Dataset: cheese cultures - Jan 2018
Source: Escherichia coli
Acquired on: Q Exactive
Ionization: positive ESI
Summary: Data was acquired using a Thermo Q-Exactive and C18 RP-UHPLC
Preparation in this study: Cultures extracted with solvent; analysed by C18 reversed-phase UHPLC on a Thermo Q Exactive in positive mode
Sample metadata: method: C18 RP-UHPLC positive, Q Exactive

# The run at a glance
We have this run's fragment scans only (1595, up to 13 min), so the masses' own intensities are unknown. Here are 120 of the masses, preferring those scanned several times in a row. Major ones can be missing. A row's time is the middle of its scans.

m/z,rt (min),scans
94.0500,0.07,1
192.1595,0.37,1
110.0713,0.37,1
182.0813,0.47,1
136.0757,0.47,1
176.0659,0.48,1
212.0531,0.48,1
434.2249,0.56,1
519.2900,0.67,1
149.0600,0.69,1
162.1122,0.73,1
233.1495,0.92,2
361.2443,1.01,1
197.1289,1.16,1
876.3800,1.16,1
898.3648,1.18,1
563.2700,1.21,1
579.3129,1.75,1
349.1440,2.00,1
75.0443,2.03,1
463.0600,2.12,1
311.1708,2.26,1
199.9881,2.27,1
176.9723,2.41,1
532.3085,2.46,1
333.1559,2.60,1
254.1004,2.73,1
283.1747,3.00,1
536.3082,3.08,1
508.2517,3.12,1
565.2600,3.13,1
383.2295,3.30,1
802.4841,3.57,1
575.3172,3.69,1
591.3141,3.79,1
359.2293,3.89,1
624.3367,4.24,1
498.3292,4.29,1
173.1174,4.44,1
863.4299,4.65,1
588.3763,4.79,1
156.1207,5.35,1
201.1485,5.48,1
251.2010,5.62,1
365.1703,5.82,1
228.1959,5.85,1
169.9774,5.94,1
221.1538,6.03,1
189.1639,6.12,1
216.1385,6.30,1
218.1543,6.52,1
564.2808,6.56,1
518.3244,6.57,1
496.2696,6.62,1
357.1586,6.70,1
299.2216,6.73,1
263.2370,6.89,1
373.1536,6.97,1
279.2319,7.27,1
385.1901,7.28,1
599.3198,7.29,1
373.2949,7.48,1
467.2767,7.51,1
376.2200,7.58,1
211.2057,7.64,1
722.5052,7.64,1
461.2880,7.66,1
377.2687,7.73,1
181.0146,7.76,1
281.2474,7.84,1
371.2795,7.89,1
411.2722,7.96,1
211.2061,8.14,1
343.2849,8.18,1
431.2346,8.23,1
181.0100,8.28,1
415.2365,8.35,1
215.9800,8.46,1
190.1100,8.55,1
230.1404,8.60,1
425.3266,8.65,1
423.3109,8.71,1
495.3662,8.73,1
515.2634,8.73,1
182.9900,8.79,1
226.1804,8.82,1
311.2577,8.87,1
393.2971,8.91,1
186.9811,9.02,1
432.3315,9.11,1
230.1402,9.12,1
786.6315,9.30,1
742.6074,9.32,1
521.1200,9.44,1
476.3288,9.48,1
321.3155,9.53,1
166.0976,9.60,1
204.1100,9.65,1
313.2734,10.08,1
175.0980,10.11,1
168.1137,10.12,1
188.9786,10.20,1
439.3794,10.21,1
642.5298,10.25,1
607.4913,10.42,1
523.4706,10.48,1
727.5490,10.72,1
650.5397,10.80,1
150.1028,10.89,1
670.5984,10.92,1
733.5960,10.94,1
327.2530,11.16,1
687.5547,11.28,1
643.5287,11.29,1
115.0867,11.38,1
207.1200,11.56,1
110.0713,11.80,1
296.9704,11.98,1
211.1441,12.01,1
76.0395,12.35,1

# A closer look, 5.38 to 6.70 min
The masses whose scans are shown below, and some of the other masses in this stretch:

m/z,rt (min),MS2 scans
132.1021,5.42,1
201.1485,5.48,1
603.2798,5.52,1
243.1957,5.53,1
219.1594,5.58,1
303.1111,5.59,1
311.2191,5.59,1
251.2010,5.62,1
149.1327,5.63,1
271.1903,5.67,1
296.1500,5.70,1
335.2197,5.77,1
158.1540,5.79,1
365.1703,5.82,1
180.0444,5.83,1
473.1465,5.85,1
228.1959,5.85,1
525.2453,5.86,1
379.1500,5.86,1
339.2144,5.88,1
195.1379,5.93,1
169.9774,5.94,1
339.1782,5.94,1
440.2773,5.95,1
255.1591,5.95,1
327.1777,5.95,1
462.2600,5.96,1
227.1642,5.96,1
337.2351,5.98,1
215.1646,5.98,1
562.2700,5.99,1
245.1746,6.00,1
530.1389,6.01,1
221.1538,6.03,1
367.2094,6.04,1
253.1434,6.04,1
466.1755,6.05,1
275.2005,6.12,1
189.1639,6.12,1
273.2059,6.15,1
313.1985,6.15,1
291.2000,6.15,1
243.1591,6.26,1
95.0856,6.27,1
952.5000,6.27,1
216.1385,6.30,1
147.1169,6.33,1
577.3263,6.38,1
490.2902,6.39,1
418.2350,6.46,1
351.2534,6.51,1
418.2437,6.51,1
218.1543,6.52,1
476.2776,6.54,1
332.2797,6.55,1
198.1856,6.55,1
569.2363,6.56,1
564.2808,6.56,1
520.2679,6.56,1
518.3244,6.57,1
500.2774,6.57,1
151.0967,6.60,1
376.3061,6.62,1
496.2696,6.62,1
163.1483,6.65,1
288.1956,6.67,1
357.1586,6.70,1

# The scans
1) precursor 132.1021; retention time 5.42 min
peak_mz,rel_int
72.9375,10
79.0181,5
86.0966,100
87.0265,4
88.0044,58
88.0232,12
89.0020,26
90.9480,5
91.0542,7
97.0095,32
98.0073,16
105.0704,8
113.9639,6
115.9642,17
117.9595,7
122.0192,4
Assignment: Composition C6H14NO2+; not identified further. This scan alone may not settle the call. Some main peaks are unassigned, so the spectrum may be mixed.

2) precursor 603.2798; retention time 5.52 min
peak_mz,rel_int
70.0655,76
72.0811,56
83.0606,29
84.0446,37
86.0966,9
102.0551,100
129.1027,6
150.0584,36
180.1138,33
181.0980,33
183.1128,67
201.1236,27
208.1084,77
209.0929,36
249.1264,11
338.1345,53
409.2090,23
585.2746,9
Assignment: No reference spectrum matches. No confident formula. Small ions: 129.1027 C6H13N2O+, 102.0551 C4H8NO2+, 86.0966 C5H12N+, 84.0446 C4H6NO+, 83.0606 C4H7N2+, 72.0811 C4H10N+, 70.0655 C4H8N+. Commonly read as 84.0446 (glutamate or glutamine fragment), 70.0655 (proline immonium), though other structures fit.

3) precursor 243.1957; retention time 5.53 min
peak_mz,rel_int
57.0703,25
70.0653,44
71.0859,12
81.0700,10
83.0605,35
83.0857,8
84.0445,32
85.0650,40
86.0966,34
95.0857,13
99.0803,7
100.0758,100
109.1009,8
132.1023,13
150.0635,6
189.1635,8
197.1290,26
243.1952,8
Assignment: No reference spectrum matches. No confident formula. Small ions: 109.1009 C8H13+, 99.0803 C6H11O+, 95.0857 C7H11+, 85.0650 C5H9O+, 83.0857 C6H11+, 81.0700 C6H9+, 71.0859 C5H11+, 57.0703 C4H9+.

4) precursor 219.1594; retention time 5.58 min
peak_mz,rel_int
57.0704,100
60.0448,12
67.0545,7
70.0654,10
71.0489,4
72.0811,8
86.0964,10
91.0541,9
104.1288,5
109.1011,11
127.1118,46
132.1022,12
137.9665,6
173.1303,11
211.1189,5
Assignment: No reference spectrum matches. No confident formula. Small ions: 127.1118 C8H15O+, 86.0964 C5H12N+, 72.0811 C4H10N+, 70.0654 C4H8N+, 57.0704 C4H9+.

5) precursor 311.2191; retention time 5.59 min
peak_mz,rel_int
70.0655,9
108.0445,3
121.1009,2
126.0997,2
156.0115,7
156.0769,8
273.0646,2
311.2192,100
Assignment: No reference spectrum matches. No confident formula. Small ions: 156.0769 C6H10N3O2+, 108.0445 C6H6NO+, 70.0655 C4H8N+. Commonly read as 70.0655 (proline immonium), though other structures fit.

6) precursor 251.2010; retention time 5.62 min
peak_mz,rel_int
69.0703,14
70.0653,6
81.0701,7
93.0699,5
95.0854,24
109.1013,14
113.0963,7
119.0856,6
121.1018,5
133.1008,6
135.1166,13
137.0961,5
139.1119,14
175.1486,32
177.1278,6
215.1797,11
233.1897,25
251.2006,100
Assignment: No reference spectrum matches. No confident formula. Precursor loses H2O to 233.1897, 2 H2O to 215.1797. Small ions: 139.1119 C9H15O+, 137.0961 C9H13O+, 135.1166 C10H15+, 133.1008 C10H13+, 121.1018 C9H13+, 119.0856 C9H11+, 113.0963 C7H13O+, 109.1013 C8H13+, 95.0854 C7H11+, 93.0699 C7H9+, 81.0701 C6H9+, 69.0703 C5H9+.

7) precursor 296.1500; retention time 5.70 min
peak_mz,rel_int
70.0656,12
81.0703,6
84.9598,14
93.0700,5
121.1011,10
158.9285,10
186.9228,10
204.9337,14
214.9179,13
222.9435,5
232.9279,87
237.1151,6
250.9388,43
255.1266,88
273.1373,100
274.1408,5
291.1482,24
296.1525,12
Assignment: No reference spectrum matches. No confident formula. Small ions: 121.1011 C9H13+, 93.0700 C7H9+, 81.0703 C6H9+, 70.0656 C4H8N+.

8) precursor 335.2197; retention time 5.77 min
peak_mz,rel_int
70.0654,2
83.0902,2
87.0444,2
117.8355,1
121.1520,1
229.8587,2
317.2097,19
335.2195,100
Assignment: Tentative composition C18H32NaO4+. (p = 0.71).
Peaks: 335.2195 C18H32NaO4+ precursor; 317.2097 C18H30NaO3+; 87.0444 C4H7O2+

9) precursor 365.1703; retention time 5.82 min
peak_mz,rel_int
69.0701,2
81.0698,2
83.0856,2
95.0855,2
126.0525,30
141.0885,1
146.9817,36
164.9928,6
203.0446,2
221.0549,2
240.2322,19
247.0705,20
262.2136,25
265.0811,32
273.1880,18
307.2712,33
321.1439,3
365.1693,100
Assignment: [M+Na]+ of C14H31O7P; best candidate, uncertain: bis(2-butoxyethyl) 2-hydroxyethyl phosphate, CCCCOCCOP(=O)(OCCO)OCCOCCCC. (p = 0.68). Likely class: Organic phosphoric acids and derivatives.
Peaks: 365.1693 C14H31NaO7P+ precursor; 321.1439 C12H27NaO6P+; 265.0811 C8H19NaO6P+; 247.0705 C8H17NaO5P+; 221.0549 C6H15NaO5P+; 203.0446 C6H13NaO4P+; 164.9928 C2H7NaO5P+; 146.9817 C2H5NaO4P+; 141.0885 C6H14NaO2+; 95.0855 C7H11+; 83.0856 C6H11+; 81.0698 C6H9+; 69.0701 C5H9+
Structure candidates for C14H31O7P [M+Na]+, most likely first: bis(2-butoxyethyl) 2-hydroxyethyl phosphate, CCCCOCCOP(=O)(OCCO)OCCOCCCC (68%); something else (32%)

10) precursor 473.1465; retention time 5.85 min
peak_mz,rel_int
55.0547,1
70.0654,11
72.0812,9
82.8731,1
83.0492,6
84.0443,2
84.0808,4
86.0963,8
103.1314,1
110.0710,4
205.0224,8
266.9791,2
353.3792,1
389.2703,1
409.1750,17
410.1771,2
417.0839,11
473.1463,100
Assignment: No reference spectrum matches. No confident formula. Precursor loses C4H8 to 417.0839. Small ions: 110.0710 C5H8N3+, 86.0963 C5H12N+, 84.0808 C5H10N+, 84.0443 C4H6NO+, 83.0492 C5H7O+, 72.0812 C4H10N+, 70.0654 C4H8N+, 55.0547 C4H7+. Commonly read as 110.0710 (histidine immonium), 86.0963 (leucine or isoleucine immonium), 84.0808 (lysine or pipecolate immonium), though other structures fit.

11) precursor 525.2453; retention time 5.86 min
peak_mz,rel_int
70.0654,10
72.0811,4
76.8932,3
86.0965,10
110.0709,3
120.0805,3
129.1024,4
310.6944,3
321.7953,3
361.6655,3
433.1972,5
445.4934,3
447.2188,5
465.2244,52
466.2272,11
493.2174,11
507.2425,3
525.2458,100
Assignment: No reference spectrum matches. No confident formula. Precursor loses C2H4O2 to 465.2244. Small ions: 129.1024 C6H13N2O+, 120.0805 C8H10N+, 110.0709 C5H8N3+, 86.0965 C5H12N+, 72.0811 C4H10N+, 70.0654 C4H8N+. Commonly read as 86.0965 (leucine or isoleucine immonium), 70.0654 (proline immonium), though other structures fit.

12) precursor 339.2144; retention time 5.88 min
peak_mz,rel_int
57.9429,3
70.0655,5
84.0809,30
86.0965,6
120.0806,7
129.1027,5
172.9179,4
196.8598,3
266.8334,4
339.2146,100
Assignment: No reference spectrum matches. Ranked ion formulas (unconfirmed): C15H27N6O3+, score 0.23. Small ions: 129.1027 C6H13N2O+, 120.0806 C8H10N+, 86.0965 C5H12N+, 84.0809 C5H10N+, 70.0655 C4H8N+. Commonly read as 120.0806 (phenylalanine immonium), 86.0965 (leucine or isoleucine immonium), 84.0809 (lysine or pipecolate immonium), though other structures fit.

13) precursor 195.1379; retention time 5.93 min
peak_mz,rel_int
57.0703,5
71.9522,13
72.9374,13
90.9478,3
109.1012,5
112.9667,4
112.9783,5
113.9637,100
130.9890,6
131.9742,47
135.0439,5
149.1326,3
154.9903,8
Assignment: C12H19O2+; most likely C12H18O2 as [M+H]+. No structure assigned. Some main peaks are unassigned, so the spectrum may be mixed.

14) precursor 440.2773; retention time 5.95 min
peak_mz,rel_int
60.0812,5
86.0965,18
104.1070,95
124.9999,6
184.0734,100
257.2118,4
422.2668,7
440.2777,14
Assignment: lysophosphatidylcholine; LPC 12:0; C20H42NO7P; [M+H]+.
Peaks: 440.2777 C20H43NO7P+ precursor; 422.2668 C20H41NO6P+; 257.2118 C15H29O3+; 184.0734 C5H15NO4P+; 124.9999 C2H6O4P+; 104.1070 C5H14NO+; 86.0965 C5H12N+; 60.0812 C3H10N+

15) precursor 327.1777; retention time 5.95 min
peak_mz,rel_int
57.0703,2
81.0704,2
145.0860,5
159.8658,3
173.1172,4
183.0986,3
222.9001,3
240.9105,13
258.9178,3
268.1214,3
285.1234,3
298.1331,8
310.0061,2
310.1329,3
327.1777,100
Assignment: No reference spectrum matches. No confident formula. Small ions: 173.1172 C9H17O3+, 145.0860 C7H13O3+, 81.0704 C6H9+, 57.0703 C4H9+.

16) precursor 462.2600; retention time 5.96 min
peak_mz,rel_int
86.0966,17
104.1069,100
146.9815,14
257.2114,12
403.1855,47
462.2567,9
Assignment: Appears at about the same time as scan 14, and together they fit one molecule, C20H42NO7P, as [M+H]+ there and [M+Na]+ here. Likely the lipid LPC 12:0 (C20H42NO7P, [M+Na]+). (p = 0.74).
Peaks: 462.2567 C20H42NNaO7P+ precursor; 403.1855 C17H33NaO7P+; 257.2114 C15H29O3+; 146.9815 C2H5NaO4P+; 104.1069 C5H14NO+; 86.0966 C5H12N+

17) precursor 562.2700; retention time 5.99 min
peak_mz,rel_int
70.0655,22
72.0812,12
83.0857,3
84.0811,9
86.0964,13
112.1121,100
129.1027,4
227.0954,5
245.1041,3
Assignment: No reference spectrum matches. Ranked ion formulas (unconfirmed): C35H36N3O4+, score 0.31. Small ions: 112.1121 C7H14N+, 86.0964 C5H12N+, 84.0811 C5H10N+, 72.0812 C4H10N+, 70.0655 C4H8N+. Commonly read as 70.0655 (proline immonium), though other structures fit.

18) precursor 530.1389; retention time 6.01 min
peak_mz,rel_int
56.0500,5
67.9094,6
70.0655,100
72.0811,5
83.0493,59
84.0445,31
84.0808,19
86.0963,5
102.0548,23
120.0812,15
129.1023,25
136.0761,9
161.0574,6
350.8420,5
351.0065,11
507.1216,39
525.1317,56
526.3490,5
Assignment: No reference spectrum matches. No confident formula. Small ions: 136.0761 C8H10NO+, 129.1023 C6H13N2O+, 120.0812 C8H10N+, 102.0548 C4H8NO2+, 84.0808 C5H10N+, 84.0445 C4H6NO+, 83.0493 C5H7O+, 72.0811 C4H10N+, 70.0655 C4H8N+. Commonly read as 120.0812 (phenylalanine immonium), 84.0808 (lysine or pipecolate immonium), 84.0445 (glutamate or glutamine fragment), though other structures fit.

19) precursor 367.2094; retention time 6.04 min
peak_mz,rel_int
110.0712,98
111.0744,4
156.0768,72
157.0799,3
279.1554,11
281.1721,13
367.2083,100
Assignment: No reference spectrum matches. Ranked ion formulas (unconfirmed): C16H27N6O4+, score 0.19. Small ions: 156.0768 C6H10N3O2+, 110.0712 C5H8N3+. Commonly read as 110.0712 (histidine immonium), though other structures fit.

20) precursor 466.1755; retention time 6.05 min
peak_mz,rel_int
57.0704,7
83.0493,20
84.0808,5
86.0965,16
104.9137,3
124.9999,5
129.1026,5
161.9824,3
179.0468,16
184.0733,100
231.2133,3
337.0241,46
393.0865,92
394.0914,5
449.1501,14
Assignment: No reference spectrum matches. No confident formula. Precursor loses NH3 to 449.1501. Small ions: 86.0965 C5H12N+, 84.0808 C5H10N+, 83.0493 C5H7O+, 57.0704 C4H9+.

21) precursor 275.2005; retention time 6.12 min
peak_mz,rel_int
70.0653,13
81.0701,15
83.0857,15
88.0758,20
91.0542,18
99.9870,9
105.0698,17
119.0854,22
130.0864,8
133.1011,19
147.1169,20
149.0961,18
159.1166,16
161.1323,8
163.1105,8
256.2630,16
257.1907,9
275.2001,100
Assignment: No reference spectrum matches. No confident formula. Precursor loses H2O to 257.1907. Small ions: 161.1323 C12H17+, 159.1166 C12H15+, 149.0961 C10H13O+, 147.1169 C11H15+, 133.1011 C10H13+, 119.0854 C9H11+, 105.0698 C8H9+, 91.0542 C7H7+, 83.0857 C6H11+, 81.0701 C6H9+, 70.0653 C4H8N+. Commonly read as 91.0542 (benzyl or tropylium), 70.0653 (proline immonium), though other structures fit.

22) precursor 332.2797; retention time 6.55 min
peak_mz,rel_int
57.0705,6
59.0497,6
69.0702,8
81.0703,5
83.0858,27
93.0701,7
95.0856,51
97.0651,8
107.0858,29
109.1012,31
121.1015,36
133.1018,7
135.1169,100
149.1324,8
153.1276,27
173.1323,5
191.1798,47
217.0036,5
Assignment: C18H38NO4+; most likely C18H34O4 as [M+NH4]+. No structure assigned. (p = 0.88).
Peaks: 173.1323 C13H17+; 153.1276 C10H17O+; 149.1324 C11H17+; 135.1169 C10H15+; 133.1018 C10H13+; 121.1015 C9H13+; 109.1012 C8H13+; 107.0858 C8H11+; 97.0651 C6H9O+; 95.0856 C7H11+; 93.0701 C7H9+; 83.0858 C6H11+; 81.0703 C6H9+; 69.0702 C5H9+; 59.0497 C3H7O+; 57.0705 C4H9+
Structure candidates for C18H34O4 [M+NH4]+, most likely first: CC(C)CC(C)(C#CC(C)(CC(C)C)OCCO)OCCO (29%); something else (71%)

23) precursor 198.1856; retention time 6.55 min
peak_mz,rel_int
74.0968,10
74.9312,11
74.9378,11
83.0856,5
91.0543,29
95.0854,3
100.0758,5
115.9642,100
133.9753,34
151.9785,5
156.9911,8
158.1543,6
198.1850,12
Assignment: Composition C12H24NO+; not identified further. This scan alone may not settle the call. Some main peaks are unassigned, so the spectrum may be mixed.

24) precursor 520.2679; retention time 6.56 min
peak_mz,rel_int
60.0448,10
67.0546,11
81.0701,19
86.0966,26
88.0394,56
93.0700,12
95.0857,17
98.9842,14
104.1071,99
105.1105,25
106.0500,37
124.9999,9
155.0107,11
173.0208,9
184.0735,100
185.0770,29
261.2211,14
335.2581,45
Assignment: Tentatively the lipid LPS 18:3 (C24H42NO9P, [M+H]+). (p = 0.56).
Peaks: 335.2581 C21H35O3+; 261.2211 C18H29O+; 184.0735 C5H15NO4P+; 173.0208 C3H10O6P+; 155.0107 C3H8O5P+; 124.9999 C2H6O4P+; 106.0500 C3H8NO3+; 104.1071 C5H14NO+; 98.9842 H4O4P+; 95.0857 C7H11+; 93.0700 C7H9+; 88.0394 C3H6NO2+; 86.0966 C5H12N+; 81.0701 C6H9+; 67.0546 C5H7+; 60.0448 C2H6NO+

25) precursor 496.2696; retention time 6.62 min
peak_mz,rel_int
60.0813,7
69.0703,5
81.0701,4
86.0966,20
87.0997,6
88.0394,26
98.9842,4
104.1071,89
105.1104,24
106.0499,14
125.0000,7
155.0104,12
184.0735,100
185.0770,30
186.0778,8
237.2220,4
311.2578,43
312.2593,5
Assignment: Tentatively the lipid LPS 16:1 (C22H42NO9P, [M+H]+). (p = 0.55).
Peaks: 311.2578 C19H35O3+; 237.2220 C16H29O+; 184.0735 C5H15NO4P+; 155.0104 C3H8O5P+; 125.0000 C2H6O4P+; 106.0499 C3H8NO3+; 104.1071 C5H14NO+; 98.9842 H4O4P+; 88.0394 C3H6NO2+; 86.0966 C5H12N+; 81.0701 C6H9+; 69.0703 C5H9+; 60.0813 C3H10N+

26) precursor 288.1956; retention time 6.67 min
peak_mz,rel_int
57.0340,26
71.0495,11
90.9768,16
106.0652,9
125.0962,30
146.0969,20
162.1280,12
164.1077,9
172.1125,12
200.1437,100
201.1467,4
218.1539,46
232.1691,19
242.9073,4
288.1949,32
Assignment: Tentative composition C18H26NO2+. This scan alone may not settle the call. (p = 0.88).
Peaks: 288.1949 C18H26NO2+ precursor; 232.1691 C15H22NO+; 218.1539 C14H20NO+; 200.1437 C14H18N+; 172.1125 C12H14N+; 164.1077 C10H14NO+; 162.1280 C11H16N+; 146.0969 C10H12N+; 125.0962 C8H13O+; 106.0652 C7H8N+; 71.0495 C4H7O+; 57.0340 C3H5O+

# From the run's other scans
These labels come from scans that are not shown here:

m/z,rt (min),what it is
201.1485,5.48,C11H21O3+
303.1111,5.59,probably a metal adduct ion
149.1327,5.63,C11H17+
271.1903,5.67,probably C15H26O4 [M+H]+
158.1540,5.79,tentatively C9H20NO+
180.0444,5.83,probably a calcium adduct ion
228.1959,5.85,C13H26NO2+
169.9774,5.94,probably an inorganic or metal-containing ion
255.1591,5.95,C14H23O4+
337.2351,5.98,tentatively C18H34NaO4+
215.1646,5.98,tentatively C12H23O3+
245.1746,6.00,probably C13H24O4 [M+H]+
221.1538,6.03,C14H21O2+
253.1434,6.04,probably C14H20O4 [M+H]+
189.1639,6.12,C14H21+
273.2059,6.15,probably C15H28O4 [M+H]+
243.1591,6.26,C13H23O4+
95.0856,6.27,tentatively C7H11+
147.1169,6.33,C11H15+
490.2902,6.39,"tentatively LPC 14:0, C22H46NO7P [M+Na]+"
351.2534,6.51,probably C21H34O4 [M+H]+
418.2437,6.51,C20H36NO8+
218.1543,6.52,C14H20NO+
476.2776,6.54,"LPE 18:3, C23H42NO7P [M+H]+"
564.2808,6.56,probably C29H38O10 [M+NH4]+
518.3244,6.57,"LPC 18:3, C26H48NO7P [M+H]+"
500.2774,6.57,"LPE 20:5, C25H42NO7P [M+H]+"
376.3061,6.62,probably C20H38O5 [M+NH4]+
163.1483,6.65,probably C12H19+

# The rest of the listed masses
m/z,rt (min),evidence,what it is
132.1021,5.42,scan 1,probably C6H14NO2+ (the spectrum may be mixed)
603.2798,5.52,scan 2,unassigned
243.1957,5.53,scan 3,unassigned
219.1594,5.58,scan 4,unassigned
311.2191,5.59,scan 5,unassigned
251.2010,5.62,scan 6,unassigned
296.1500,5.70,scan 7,unassigned
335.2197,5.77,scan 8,tentatively C18H32NaO4+
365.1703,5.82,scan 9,"tentatively bis(2-butoxyethyl) 2-hydroxyethyl phosphate, C14H31O7P [M+Na]+, usually a lab contaminant"
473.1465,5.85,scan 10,unassigned
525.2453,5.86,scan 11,unassigned
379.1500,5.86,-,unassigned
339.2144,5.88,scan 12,unassigned
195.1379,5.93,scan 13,probably C12H18O2 [M+H]+ (the spectrum may be mixed)
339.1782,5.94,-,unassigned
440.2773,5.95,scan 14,"LPC 12:0, C20H42NO7P [M+H]+"
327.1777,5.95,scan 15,unassigned
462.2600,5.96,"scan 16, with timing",probably [M+Na]+ of the molecule that gives 440.2773 (LPC 12:0)
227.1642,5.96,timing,probably [M+H-H2O]+ of the molecule that gives 245.1746 (C13H24O4)
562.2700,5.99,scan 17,unassigned
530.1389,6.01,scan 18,unassigned
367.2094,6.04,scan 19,unassigned
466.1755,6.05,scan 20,unassigned
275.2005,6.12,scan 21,unassigned
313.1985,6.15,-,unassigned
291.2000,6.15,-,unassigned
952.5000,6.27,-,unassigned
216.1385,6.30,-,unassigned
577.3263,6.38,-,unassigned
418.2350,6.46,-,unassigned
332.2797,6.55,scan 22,probably C18H34O4 [M+NH4]+
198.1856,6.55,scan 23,probably C12H24NO+ (the spectrum may be mixed)
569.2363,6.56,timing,probably [M+Na]+ of the molecule that gives 564.2808 (C29H38O10)
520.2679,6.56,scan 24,"tentatively LPS 18:3, C24H42NO9P [M+H]+"
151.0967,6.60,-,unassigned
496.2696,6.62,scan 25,"tentatively LPS 16:1, C22H42NO9P [M+H]+"
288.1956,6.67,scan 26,tentatively C18H26NO2+
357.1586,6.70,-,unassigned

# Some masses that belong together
- At 5.95 min, 2 masses probably come from one molecule, LPC 12:0 (C20H42NO7P): 440.2773 [M+H]+ and 462.2600 [M+Na]+.
- At 6.00 min, 2 masses probably come from one molecule, C13H24O4: 245.1746 [M+H]+ and 227.1642 [M+H-H2O]+.
- At 6.56 min, 2 masses probably come from one molecule, C29H38O10: 564.2808 [M+NH4]+ and 569.2363 [M+Na]+.